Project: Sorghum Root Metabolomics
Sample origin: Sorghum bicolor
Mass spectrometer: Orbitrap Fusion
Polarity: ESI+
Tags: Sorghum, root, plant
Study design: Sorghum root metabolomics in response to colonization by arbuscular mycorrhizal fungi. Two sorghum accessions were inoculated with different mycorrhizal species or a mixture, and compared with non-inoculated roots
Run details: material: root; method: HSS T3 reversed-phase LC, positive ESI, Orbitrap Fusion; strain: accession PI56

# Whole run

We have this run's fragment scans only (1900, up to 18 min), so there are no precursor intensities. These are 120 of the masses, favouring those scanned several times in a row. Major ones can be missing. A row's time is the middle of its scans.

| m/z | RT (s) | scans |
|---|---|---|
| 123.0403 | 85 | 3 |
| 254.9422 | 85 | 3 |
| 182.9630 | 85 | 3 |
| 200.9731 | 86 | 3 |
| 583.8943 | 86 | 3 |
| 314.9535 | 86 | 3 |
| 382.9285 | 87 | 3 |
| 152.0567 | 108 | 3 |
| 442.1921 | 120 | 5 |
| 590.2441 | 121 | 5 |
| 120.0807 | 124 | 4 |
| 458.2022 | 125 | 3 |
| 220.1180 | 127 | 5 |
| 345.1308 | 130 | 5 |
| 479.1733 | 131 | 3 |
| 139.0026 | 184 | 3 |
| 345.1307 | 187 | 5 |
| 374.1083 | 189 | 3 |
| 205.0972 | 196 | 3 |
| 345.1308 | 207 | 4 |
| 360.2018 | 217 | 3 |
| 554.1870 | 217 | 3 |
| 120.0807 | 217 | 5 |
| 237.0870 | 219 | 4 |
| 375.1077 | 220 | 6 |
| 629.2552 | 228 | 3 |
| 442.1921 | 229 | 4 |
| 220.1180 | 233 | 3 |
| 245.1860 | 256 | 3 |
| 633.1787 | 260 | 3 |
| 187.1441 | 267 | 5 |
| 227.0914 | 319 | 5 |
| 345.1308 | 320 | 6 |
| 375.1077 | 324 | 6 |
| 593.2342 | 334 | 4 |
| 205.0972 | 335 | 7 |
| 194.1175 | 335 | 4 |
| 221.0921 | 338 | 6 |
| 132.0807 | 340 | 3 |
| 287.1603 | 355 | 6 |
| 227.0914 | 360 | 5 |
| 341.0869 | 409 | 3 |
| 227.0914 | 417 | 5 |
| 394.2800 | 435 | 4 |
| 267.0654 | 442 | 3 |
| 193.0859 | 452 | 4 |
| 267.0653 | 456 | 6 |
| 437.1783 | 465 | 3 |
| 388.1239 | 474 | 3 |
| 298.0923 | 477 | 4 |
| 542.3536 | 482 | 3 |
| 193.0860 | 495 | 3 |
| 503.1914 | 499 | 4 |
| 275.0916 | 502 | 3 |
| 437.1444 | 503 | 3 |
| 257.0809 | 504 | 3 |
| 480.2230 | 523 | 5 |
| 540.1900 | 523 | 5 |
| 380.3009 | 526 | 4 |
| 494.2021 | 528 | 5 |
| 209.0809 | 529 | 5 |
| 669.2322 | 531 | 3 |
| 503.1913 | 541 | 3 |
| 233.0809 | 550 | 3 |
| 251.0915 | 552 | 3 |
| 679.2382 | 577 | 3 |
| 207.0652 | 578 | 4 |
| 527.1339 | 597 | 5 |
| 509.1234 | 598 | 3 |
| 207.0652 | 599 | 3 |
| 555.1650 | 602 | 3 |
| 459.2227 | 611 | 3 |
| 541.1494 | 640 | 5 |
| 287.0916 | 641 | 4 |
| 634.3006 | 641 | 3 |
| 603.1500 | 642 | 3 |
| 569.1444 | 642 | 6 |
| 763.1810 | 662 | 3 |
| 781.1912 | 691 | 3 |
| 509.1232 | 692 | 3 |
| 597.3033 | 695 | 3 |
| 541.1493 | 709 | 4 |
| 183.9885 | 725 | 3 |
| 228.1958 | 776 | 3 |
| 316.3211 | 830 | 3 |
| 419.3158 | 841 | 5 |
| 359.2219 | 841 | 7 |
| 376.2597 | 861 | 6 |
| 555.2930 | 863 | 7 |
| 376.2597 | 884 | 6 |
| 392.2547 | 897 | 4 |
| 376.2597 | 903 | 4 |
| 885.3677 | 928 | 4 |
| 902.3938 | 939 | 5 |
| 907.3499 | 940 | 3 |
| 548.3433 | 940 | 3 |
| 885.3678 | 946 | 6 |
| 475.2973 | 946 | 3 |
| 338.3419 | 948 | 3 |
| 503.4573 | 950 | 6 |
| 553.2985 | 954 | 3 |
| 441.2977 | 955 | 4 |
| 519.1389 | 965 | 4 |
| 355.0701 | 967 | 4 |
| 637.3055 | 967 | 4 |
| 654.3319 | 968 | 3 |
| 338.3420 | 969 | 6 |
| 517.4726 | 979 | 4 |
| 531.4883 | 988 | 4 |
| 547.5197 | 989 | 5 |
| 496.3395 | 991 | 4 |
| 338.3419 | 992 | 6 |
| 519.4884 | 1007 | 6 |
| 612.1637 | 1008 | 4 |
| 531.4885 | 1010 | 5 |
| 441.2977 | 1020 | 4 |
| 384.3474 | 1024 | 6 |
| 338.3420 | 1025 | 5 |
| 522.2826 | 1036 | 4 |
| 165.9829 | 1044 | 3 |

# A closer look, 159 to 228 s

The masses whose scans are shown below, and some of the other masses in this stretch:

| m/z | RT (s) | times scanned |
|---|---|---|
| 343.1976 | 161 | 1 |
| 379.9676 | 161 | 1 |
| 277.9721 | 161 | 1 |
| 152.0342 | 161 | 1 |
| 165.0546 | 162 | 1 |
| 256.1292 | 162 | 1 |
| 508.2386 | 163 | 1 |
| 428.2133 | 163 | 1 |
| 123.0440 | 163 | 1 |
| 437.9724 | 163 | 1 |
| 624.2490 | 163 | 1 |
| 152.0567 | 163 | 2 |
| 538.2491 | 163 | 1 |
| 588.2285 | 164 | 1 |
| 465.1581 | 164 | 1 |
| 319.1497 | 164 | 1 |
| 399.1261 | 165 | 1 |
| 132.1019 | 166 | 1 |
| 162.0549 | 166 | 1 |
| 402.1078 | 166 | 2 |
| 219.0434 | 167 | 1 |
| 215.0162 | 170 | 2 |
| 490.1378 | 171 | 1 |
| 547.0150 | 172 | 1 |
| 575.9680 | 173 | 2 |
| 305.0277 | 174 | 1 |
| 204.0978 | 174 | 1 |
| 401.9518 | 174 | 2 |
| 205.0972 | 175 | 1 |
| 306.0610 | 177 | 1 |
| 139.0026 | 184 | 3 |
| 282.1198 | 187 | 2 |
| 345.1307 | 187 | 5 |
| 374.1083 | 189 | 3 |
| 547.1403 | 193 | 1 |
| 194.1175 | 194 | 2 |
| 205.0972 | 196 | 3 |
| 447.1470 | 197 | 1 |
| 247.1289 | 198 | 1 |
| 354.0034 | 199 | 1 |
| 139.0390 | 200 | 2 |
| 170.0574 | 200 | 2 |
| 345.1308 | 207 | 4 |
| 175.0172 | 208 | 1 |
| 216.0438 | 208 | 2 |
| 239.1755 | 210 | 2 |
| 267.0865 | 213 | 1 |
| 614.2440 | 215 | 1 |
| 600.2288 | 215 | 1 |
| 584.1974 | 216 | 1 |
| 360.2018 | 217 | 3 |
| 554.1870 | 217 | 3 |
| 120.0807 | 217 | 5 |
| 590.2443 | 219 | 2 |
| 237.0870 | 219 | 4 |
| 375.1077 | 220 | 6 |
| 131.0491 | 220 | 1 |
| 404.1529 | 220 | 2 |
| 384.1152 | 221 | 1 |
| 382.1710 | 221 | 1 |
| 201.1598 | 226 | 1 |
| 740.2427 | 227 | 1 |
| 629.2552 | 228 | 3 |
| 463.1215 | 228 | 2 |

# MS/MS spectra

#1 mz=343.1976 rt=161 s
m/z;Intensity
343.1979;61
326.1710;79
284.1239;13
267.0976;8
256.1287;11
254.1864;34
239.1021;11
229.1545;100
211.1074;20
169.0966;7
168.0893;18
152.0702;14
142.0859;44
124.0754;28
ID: Composition C15H27N4O5+; not identified further. Confidence 0.94.
Annotated peaks: m/z 124.0754 C7H10NO+; m/z 142.0859 C7H12NO2+; m/z 152.0702 C8H10NO2+ (loss of C7H17N3O3); m/z 168.0893 C8H12N2O2+•; m/z 169.0966 C8H13N2O2+ (loss of C7H14N2O3); m/z 211.1074 C10H15N2O3+ (loss of C5H12N2O2); m/z 229.1545 C11H21N2O3+ (loss of C4H6N2O2); m/z 239.1021 C11H15N2O4+ (loss of C4H12N2O); m/z 254.1864 C13H24N3O2+ (loss of C2H3NO3); m/z 256.1287 C11H18N3O4+ (loss of C4H9NO); m/z 284.1239 C12H18N3O5+ (loss of C3H9N); m/z 326.1710 C15H24N3O5+ (loss of NH3); m/z 343.1979 C15H27N4O5+ (precursor)

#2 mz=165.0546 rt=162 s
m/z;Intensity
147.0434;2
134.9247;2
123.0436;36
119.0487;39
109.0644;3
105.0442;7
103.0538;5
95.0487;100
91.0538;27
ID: Composition C9H9O3+; not identified further. Confidence 1.00.
Annotated peaks: m/z 91.0538 C7H7+ (loss of C2H2O3); m/z 95.0487 C6H7O+ (loss of C3H2O2); m/z 103.0538 C8H7+ (loss of CH2O3); m/z 119.0487 C8H7O+ (loss of CH2O2); m/z 123.0436 C7H7O2+ (loss of C2H2O)

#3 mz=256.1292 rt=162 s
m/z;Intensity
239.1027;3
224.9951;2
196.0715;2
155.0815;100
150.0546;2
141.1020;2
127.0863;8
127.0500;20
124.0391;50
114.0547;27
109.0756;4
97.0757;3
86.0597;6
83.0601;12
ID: Composition C11H18N3O4+; not identified further. Confidence 0.96. Class: Carboxylic acids and derivatives.
Annotated peaks: m/z 83.0601 C4H7N2+ (loss of C7H11NO4); m/z 86.0597 C4H8NO+ (loss of C7H10N2O3); m/z 109.0756 C6H9N2+ (loss of C5H9NO4); m/z 114.0547 C5H8NO2+ (loss of C6H10N2O2); m/z 124.0391 C6H6NO2+ (loss of C5H12N2O2); m/z 127.0500 C5H7N2O2+ (loss of C6H11NO2); m/z 127.0863 C6H11N2O+ (loss of C5H7NO3); m/z 155.0815 C7H11N2O2+ (loss of C4H7NO2)

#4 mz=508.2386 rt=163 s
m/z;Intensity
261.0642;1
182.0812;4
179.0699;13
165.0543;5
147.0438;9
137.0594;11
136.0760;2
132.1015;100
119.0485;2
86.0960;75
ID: Small ions: 137.0594 C8H9O2+, 132.1015 C6H14NO2+, 86.0960 C5H12N+. Commonly read as 86.0960 (leucine or isoleucine immonium), though other structures fit. No formula scored well. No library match.

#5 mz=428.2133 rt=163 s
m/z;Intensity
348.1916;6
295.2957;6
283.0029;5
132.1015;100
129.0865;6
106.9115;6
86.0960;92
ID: Small ions: 132.1015 C6H14NO2+, 86.0960 C5H12N+. Commonly read as 86.0960 (leucine or isoleucine immonium), though other structures fit. Tentative formulas, best first: C17H34NO11+, score 0.26. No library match.

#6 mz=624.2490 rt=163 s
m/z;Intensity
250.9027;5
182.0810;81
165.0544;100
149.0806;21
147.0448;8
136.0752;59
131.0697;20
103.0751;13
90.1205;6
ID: Tentative formulas, best first: C26H42NO16+, score 0.66. If right, neutral C26H38O16, [M+NH4]+. Under C26H42NO16+: assigned product ions: 182.0810 C9H12NO3+, 165.0544 C9H9O3+, 149.0806 C6H13O4+, 131.0697 C6H11O3+, 103.0751 C5H11O2+. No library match.

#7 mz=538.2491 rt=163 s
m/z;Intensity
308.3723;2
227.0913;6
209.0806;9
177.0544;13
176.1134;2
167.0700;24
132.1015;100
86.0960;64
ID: Tentative composition C23H40NO13+. Confidence 0.77.
Annotated peaks: m/z 86.0960 C5H12N+; m/z 132.1015 C6H14NO2+; m/z 167.0700 C9H11O3+; m/z 177.0544 C10H9O3+; m/z 209.0806 C11H13O4+; m/z 227.0913 C11H15O5+

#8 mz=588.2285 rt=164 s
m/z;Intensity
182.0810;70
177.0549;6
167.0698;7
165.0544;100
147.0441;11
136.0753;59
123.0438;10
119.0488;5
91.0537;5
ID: The ion is best explained as C26H38NO14+.
Annotated peaks: m/z 91.0537 C7H7+; m/z 119.0488 C8H7O+; m/z 123.0438 C7H7O2+; m/z 147.0441 C9H7O2+; m/z 165.0544 C9H9O3+; m/z 167.0698 C9H11O3+; m/z 177.0549 C10H9O3+; m/z 182.0810 C9H12NO3+

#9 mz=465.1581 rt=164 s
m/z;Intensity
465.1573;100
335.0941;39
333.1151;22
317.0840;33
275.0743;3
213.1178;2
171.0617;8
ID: Likely formula C17H30O13 ([M+Na]+, ion C17H30NaO13+). Confidence 0.99.
Annotated peaks: m/z 171.0617 C6H12NaO4+; m/z 275.0743 C11H15O8+; m/z 317.0840 C11H18NaO9+ (loss of C6H12O4); m/z 333.1151 C12H22NaO9+ (loss of C5H8O4); m/z 335.0941 C11H20NaO10+ (loss of C6H10O3); m/z 465.1573 C17H30NaO13+ (precursor)

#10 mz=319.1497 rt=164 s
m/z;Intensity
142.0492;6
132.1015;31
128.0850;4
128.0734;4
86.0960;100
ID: Tentative formulas, best first: C13H23N2O7+, score 0.59. If right, neutral C13H22N2O7, [M+H]+. Under C13H23N2O7+: fragment formulas: 142.0492 C6H8NO3+, 132.1015 C6H14NO2+, 86.0960 C5H12N+. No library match.

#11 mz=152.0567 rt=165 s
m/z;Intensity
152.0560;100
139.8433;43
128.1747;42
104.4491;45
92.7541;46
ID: Composition C5H6N5O+; not identified further. This scan alone may not settle the call.

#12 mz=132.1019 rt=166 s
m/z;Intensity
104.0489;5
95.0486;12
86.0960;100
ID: Likely formula C6H13NO2 ([M+H]+, ion C6H14NO2+). Confidence 0.98. Class: Carboxylic acids and derivatives.
Ranked candidates for C6H13NO2 [M+H]+: Leucine, CC(C)CC(N)C(=O)O: 9%; Isoleucine, CCC(C)C(N)C(=O)O: 5%; Norleucine, CCCCC(N)C(=O)O: 4%; not listed: 82%
Annotated peaks: m/z 86.0960 C5H12N+ (loss of CH2O2)

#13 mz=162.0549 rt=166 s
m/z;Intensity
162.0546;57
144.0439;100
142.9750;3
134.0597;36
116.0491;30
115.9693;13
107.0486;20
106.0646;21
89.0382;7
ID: Likely formula C9H7NO2 ([M+H]+, ion C9H8NO2+). Confidence 0.94. Class: Quinolines and derivatives.
Ranked candidates for C9H7NO2 [M+H]+: Quinoline-4,8-diol, Oc1ccnc2c(O)cccc12: 6%; quinoline-2,6-diol, Oc1ccc2nc(O)ccc2c1: 5%; 1,5-isoquinolinediol, O=c1[nH]ccc2c(O)cccc12: 4%; 4,6-Dihydroxyquinoline, O=c1cc[nH]c2ccc(O)cc12: 4%; not listed: 81%
Annotated peaks: m/z 89.0382 C7H5+ (loss of C2H3NO2); m/z 106.0646 C7H8N+ (loss of C2O2); m/z 107.0486 C7H7O+ (loss of C2HNO); m/z 116.0491 C8H6N+ (loss of CH2O2); m/z 134.0597 C8H8NO+ (loss of CO); m/z 144.0439 C9H6NO+ (loss of H2O); m/z 162.0546 C9H8NO2+ (precursor)

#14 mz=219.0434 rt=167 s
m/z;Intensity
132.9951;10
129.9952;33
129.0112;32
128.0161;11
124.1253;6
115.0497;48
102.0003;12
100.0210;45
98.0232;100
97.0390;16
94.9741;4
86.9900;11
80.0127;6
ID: Composition C7H11N2O4S+; not identified further. Confidence 0.99. Class: Carboxylic acids and derivatives.
Annotated peaks: m/z 80.0127 C4H2NO+ (loss of C3H9NO3S); m/z 86.9900 C3H3OS+ (loss of C4H8N2O3); m/z 97.0390 C4H5N2O+ (loss of C3H6O3S); m/z 98.0232 C4H4NO2+ (loss of C3H7NO2S); m/z 100.0210 C4H6NS+ (loss of C3H5NO4); m/z 102.0003 C3H4NOS+ (loss of C4H7NO3); m/z 115.0497 C4H7N2O2+ (loss of C3H4O2S); m/z 128.0161 C5H6NOS+ (loss of C2H5NO3); m/z 129.0112 C4H5N2OS+ (loss of C3H6O3); m/z 129.9952 C4H4NO2S+ (loss of C3H7NO2); m/z 132.9951 C4H5O3S+ (loss of C3H6N2O)

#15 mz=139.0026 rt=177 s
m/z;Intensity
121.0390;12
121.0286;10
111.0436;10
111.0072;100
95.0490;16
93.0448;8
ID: Composition C6H3O4+; not identified further. Confidence 0.98.
Annotated peaks: m/z 111.0072 C5H3O3+ (loss of CO)

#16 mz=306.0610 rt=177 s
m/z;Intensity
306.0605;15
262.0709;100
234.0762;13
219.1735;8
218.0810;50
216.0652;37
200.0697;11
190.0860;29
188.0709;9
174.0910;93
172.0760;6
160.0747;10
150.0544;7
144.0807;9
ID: Level 4: C14H11NO7 | [M+H]+.
Annotated peaks: m/z 144.0807 C10H10N+ (loss of C4H2O7); m/z 150.0544 C8H8NO2+ (loss of C6H4O5); m/z 160.0747 C10H10NO+ (loss of C4H2O6); m/z 172.0760 C11H10NO+ (loss of C3H2O6); m/z 174.0910 C11H12NO+ (loss of C3O6); m/z 188.0709 C11H10NO2+ (loss of C3H2O5); m/z 190.0860 C11H12NO2+ (loss of C3O5); m/z 200.0697 C12H10NO2+ (loss of C2H2O5); m/z 216.0652 C12H10NO3+ (loss of C2H2O4); m/z 218.0810 C12H12NO3+ (loss of C2O4); m/z 234.0762 C12H12NO4+ (loss of C2O3); m/z 262.0709 C13H12NO5+ (loss of CO2); m/z 306.0605 C14H12NO7+ (precursor)

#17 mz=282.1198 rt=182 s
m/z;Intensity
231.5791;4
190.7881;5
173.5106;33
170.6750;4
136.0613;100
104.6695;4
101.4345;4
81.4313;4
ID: Likely formula C11H15N5O4 ([M+H]+, ion C11H16N5O4+). This scan alone may not settle the call. Confidence 0.83.
Ranked candidates for C11H15N5O4 [M+H]+: 1-Methyladenosine, Cn1cnc2c(ncn2C2OC(CO)C(O)C2O)c1=N: 32%; N6-Methyladenosine, CNc1ncnc2c1ncn2C1OC(CO)C(O)C1O: 5%; not listed: 63%
Annotated peaks: m/z 136.0613 C5H6N5+ (loss of C6H10O4)

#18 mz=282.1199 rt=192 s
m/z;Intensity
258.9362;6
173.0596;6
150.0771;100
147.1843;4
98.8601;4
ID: Composition C11H16N5O4+; not identified further. Confidence 0.97.
Annotated peaks: m/z 150.0771 C6H8N5+ (loss of C5H8O4)

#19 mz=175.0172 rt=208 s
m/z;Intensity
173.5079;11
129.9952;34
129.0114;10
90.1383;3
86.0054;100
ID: Likely formula C5H6N2O3S ([M+H]+, ion C5H7N2O3S+). Confidence 0.96.
Annotated peaks: m/z 86.0054 C3H4NS+ (loss of C2H3NO3); m/z 129.0114 C4H5N2OS+ (loss of CH2O2); m/z 129.9952 C4H4NO2S+ (loss of CH3NO)

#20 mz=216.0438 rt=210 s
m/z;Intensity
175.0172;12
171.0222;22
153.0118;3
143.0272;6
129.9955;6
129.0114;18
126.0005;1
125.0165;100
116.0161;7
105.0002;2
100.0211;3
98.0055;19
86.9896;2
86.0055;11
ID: Likely formula C7H9N3O3S ([M+H]+, ion C7H10N3O3S+). Confidence 0.92.
Ranked candidates for C7H9N3O3S [M+H]+: 2-(2-acetamido-1,3-thiazol-4-yl)-2-aminoacetic acid, CC(=O)Nc1nc(C(N)C(=O)O)cs1: 6%; NC(=O)CNc1nc(CC(=O)O)cs1: 6%; not listed: 88%
Annotated peaks: m/z 86.0055 C3H4NS+ (loss of C4H6N2O3); m/z 98.0055 C4H4NS+ (loss of C3H6N2O3); m/z 116.0161 C4H6NOS+ (loss of C3H4N2O2); m/z 125.0165 C5H5N2S+ (loss of C2H5NO3); m/z 129.0114 C4H5N2OS+ (loss of C3H5NO2); m/z 129.9955 C4H4NO2S+ (loss of C3H6N2O); m/z 143.0272 C5H7N2OS+ (loss of C2H3NO2); m/z 171.0222 C6H7N2O2S+ (loss of CH3NO); m/z 175.0172 C5H7N2O3S+ (loss of C2H3N)

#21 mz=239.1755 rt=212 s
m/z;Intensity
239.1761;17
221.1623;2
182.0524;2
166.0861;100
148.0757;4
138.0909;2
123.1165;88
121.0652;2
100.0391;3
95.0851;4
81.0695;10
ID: Likely formula C13H22N2O2 ([M+H]+, ion C13H23N2O2+). Confidence 0.98.
Ranked candidates for C13H22N2O2 [M+H]+: 1-(2,2,6,6-tetramethylpiperidin-4-yl)pyrrolidine-2,5-dione, CC1(C)CC(N2C(=O)CCC2=O)CC(C)(C)N1: 49%; 1-(2,2,6,6-tetramethylpiperidin-4-yl)pyrrolidine-2,4-dione, CC1(C)CC(N2CC(=O)CC2=O)CC(C)(C)N1: 12%; 3-(2,2,6,6-tetramethylpiperidin-4-yl)pyrrolidine-2,5-dione, CC1(C)CC(C2CC(=O)NC2=O)CC(C)(C)N1: 4%; not listed: 35%
Annotated peaks: m/z 81.0695 C6H9+ (loss of C7H14N2O2); m/z 95.0851 C7H11+ (loss of C6H12N2O2); m/z 123.1165 C9H15+ (loss of C4H8N2O2); m/z 166.0861 C9H12NO2+ (loss of C4H11N); m/z 239.1761 C13H23N2O2+ (precursor)

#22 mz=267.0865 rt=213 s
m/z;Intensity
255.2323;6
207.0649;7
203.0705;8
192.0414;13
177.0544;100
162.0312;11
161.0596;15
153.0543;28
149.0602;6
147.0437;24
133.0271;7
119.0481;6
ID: Composition C13H15O6+; not identified further. Confidence 1.00.
Annotated peaks: m/z 119.0481 C8H7O+ (loss of C5H8O5); m/z 133.0271 C8H5O2+ (loss of C5H10O4); m/z 147.0437 C9H7O2+ (loss of C4H8O4); m/z 149.0602 C9H9O2+ (loss of C4H6O4); m/z 153.0543 C8H9O3+ (loss of C5H6O3); m/z 161.0596 C10H9O2+ (loss of C3H6O4); m/z 162.0312 C9H6O3+•; m/z 177.0544 C10H9O3+ (loss of C3H6O3); m/z 192.0414 C10H8O4+•; m/z 203.0705 C12H11O3+ (loss of CH2O2 + H2O); m/z 207.0649 C11H11O4+ (loss of C2H4O2)

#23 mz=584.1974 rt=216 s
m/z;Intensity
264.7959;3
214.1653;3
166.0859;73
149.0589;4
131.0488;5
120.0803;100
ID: Level 4: C26H34NO14+.
Annotated peaks: m/z 131.0488 C9H7O+; m/z 166.0859 C9H12NO2+

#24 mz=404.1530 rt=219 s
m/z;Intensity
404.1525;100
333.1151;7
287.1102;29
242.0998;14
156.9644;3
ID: Likely formula C15H27NO10 ([M+Na]+, ion C15H27NNaO10+). Confidence 0.93.
Ranked candidates for C15H27NO10 [M+Na]+: CC(C)(COC1OC(CO)C(O)C(O)C1O)C(O)C(=O)NCCC(=O)O: 19%; not listed: 81%
Annotated peaks: m/z 242.0998 C9H17NNaO5+ (loss of C6H10O5); m/z 287.1102 C11H20NaO7+ (loss of C4H7NO3); m/z 333.1151 C12H22NaO9+ (loss of C3H5NO); m/z 404.1525 C15H27NNaO10+ (precursor)

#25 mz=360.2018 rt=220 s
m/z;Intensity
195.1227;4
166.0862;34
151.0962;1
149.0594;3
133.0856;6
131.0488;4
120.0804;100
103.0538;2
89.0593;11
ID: Formula only (level 4): ion C17H30NO7+; adduct uncertain.
Annotated peaks: m/z 89.0593 C4H9O2+; m/z 131.0488 C9H7O+; m/z 133.0856 C6H13O3+; m/z 166.0862 C9H12NO2+ (loss of C8H18O5)

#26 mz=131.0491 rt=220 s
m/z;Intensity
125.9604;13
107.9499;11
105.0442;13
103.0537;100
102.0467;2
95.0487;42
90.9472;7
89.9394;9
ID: Composition C9H7O+; not identified further. Confidence 1.00.
Annotated peaks: m/z 103.0537 C8H7+ (loss of CO)

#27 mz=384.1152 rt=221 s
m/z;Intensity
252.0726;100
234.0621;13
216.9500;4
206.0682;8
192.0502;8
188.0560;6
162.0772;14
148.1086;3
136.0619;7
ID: Neutral formula C14H17N5O8 ([M+H]+); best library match S-N6-succinyladenosine, SMILES c1nc(NC(CC(=O)O)C(=O)O)c2ncn(C3OC(CO)C(O)C3O)c2n1. (Nucleosides, nucleotides, and analogues > Purine nucleosides).
Annotated peaks: m/z 136.0619 C5H6N5+ protonated adenine; m/z 162.0772 C7H8N5+; m/z 188.0560 C8H6N5O+ (loss of C6H12O7); m/z 234.0621 C9H8N5O3+ (loss of C5H10O5); m/z 252.0726 C9H10N5O4+ (*n1cnc2c(NC(CC(=O)O)C(=O)O)ncnc21)

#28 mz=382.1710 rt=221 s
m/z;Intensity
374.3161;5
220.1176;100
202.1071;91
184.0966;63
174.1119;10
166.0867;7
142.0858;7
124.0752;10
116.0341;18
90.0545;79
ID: Elutes with scan 24, and together they fit one molecule, C15H27NO10, as [M+Na]+ there and [M+H]+ here. So this ion is probably C15H28NO10+.
Annotated peaks: m/z 90.0545 C3H8NO2+; m/z 116.0341 C4H6NO3+; m/z 124.0752 C7H10NO+; m/z 142.0858 C7H12NO2+; m/z 166.0867 C9H12NO2+; m/z 174.1119 C8H16NO3+; m/z 184.0966 C9H14NO3+ (loss of C6H14O7); m/z 202.1071 C9H16NO4+ (loss of C6H12O6); m/z 220.1176 C9H18NO5+ (loss of C6H10O5)

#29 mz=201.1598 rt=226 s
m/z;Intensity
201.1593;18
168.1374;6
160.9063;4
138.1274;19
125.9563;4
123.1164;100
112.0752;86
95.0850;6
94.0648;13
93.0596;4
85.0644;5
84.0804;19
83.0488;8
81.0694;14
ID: Composition C10H21N2O2+; not identified further. Confidence 0.99.
Annotated peaks: m/z 81.0694 C6H9+ (loss of C4H12N2O2); m/z 83.0488 C5H7O+ (loss of C5H14N2O); m/z 84.0804 C5H10N+ (loss of C5H11NO2); m/z 85.0644 C5H9O+ (loss of C5H12N2O); m/z 94.0648 C6H8N+; m/z 95.0850 C7H11+ (loss of C3H10N2O2); m/z 112.0752 C6H10NO+ (loss of C4H11NO); m/z 123.1164 C9H15+ (loss of CH6N2O2); m/z 138.1274 C9H16N+ (loss of CH5NO2); m/z 201.1593 C10H21N2O2+ (precursor)

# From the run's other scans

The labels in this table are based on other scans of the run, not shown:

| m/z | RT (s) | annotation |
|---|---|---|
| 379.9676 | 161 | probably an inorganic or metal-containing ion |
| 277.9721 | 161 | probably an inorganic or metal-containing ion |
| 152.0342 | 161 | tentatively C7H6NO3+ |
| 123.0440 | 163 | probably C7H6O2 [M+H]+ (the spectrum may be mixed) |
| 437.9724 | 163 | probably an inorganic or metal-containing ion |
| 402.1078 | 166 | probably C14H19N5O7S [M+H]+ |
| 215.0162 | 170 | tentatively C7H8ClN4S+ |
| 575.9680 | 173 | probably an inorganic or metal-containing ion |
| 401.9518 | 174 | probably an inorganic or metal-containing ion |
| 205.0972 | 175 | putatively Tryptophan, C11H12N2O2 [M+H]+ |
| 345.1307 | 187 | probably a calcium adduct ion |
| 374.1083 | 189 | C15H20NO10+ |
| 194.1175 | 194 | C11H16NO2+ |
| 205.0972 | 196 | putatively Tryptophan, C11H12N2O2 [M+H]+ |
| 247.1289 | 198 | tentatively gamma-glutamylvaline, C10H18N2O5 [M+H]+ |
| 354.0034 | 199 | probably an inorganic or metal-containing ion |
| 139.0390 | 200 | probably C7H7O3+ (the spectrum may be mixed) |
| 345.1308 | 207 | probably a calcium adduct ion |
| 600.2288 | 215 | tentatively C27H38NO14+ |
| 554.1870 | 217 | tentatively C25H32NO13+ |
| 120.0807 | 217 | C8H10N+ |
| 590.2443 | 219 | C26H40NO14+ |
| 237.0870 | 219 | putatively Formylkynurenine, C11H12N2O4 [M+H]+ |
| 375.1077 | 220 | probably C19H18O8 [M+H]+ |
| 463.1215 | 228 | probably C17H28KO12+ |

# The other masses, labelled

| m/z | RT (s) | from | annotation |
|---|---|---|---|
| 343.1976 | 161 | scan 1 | C15H27N4O5+ |
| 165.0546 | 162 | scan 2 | C9H9O3+ |
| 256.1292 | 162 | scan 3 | C11H18N3O4+ |
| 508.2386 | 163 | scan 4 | no label |
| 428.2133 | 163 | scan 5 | no label |
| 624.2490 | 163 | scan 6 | no label |
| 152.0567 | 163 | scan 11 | probably C5H6N5O+ |
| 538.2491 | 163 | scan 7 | tentatively C23H40NO13+ |
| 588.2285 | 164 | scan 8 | C26H38NO14+ |
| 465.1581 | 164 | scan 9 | probably C17H30O13 [M+Na]+ |
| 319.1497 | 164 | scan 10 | no label |
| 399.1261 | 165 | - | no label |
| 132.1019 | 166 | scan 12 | probably C6H13NO2 [M+H]+ |
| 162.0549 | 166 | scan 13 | probably C9H7NO2 [M+H]+ |
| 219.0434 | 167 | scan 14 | C7H11N2O4S+ |
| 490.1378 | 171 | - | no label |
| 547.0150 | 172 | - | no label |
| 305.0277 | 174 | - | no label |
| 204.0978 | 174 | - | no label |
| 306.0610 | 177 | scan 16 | probably C14H11NO7 [M+H]+ |
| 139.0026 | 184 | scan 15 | C6H3O4+ |
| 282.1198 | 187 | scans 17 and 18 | probably C11H15N5O4 [M+H]+ |
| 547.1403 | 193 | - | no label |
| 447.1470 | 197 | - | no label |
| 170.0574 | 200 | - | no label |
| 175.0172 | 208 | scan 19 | probably C5H6N2O3S [M+H]+ |
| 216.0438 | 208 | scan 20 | probably C7H9N3O3S [M+H]+ |
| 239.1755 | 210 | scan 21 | probably C13H22N2O2 [M+H]+ |
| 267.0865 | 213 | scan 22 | C13H15O6+ |
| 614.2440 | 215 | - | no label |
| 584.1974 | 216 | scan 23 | C26H34NO14+ |
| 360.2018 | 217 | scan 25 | C17H30NO7+ |
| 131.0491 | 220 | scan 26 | C9H7O+ |
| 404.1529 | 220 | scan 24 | probably C15H27NO10 [M+Na]+ |
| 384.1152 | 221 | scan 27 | putatively S-N6-succinyladenosine, C14H17N5O8 [M+H]+ |
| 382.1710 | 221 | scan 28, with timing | probably [M+H]+ of the molecule that gives 404.1529 (C15H27NO10) |
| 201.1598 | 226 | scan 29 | C10H21N2O2+ |
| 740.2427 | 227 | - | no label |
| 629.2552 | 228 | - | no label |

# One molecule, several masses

- At 220 s, 2 masses probably come from one molecule, C15H27NO10: 404.1529 [M+Na]+ and 382.1710 [M+H]+.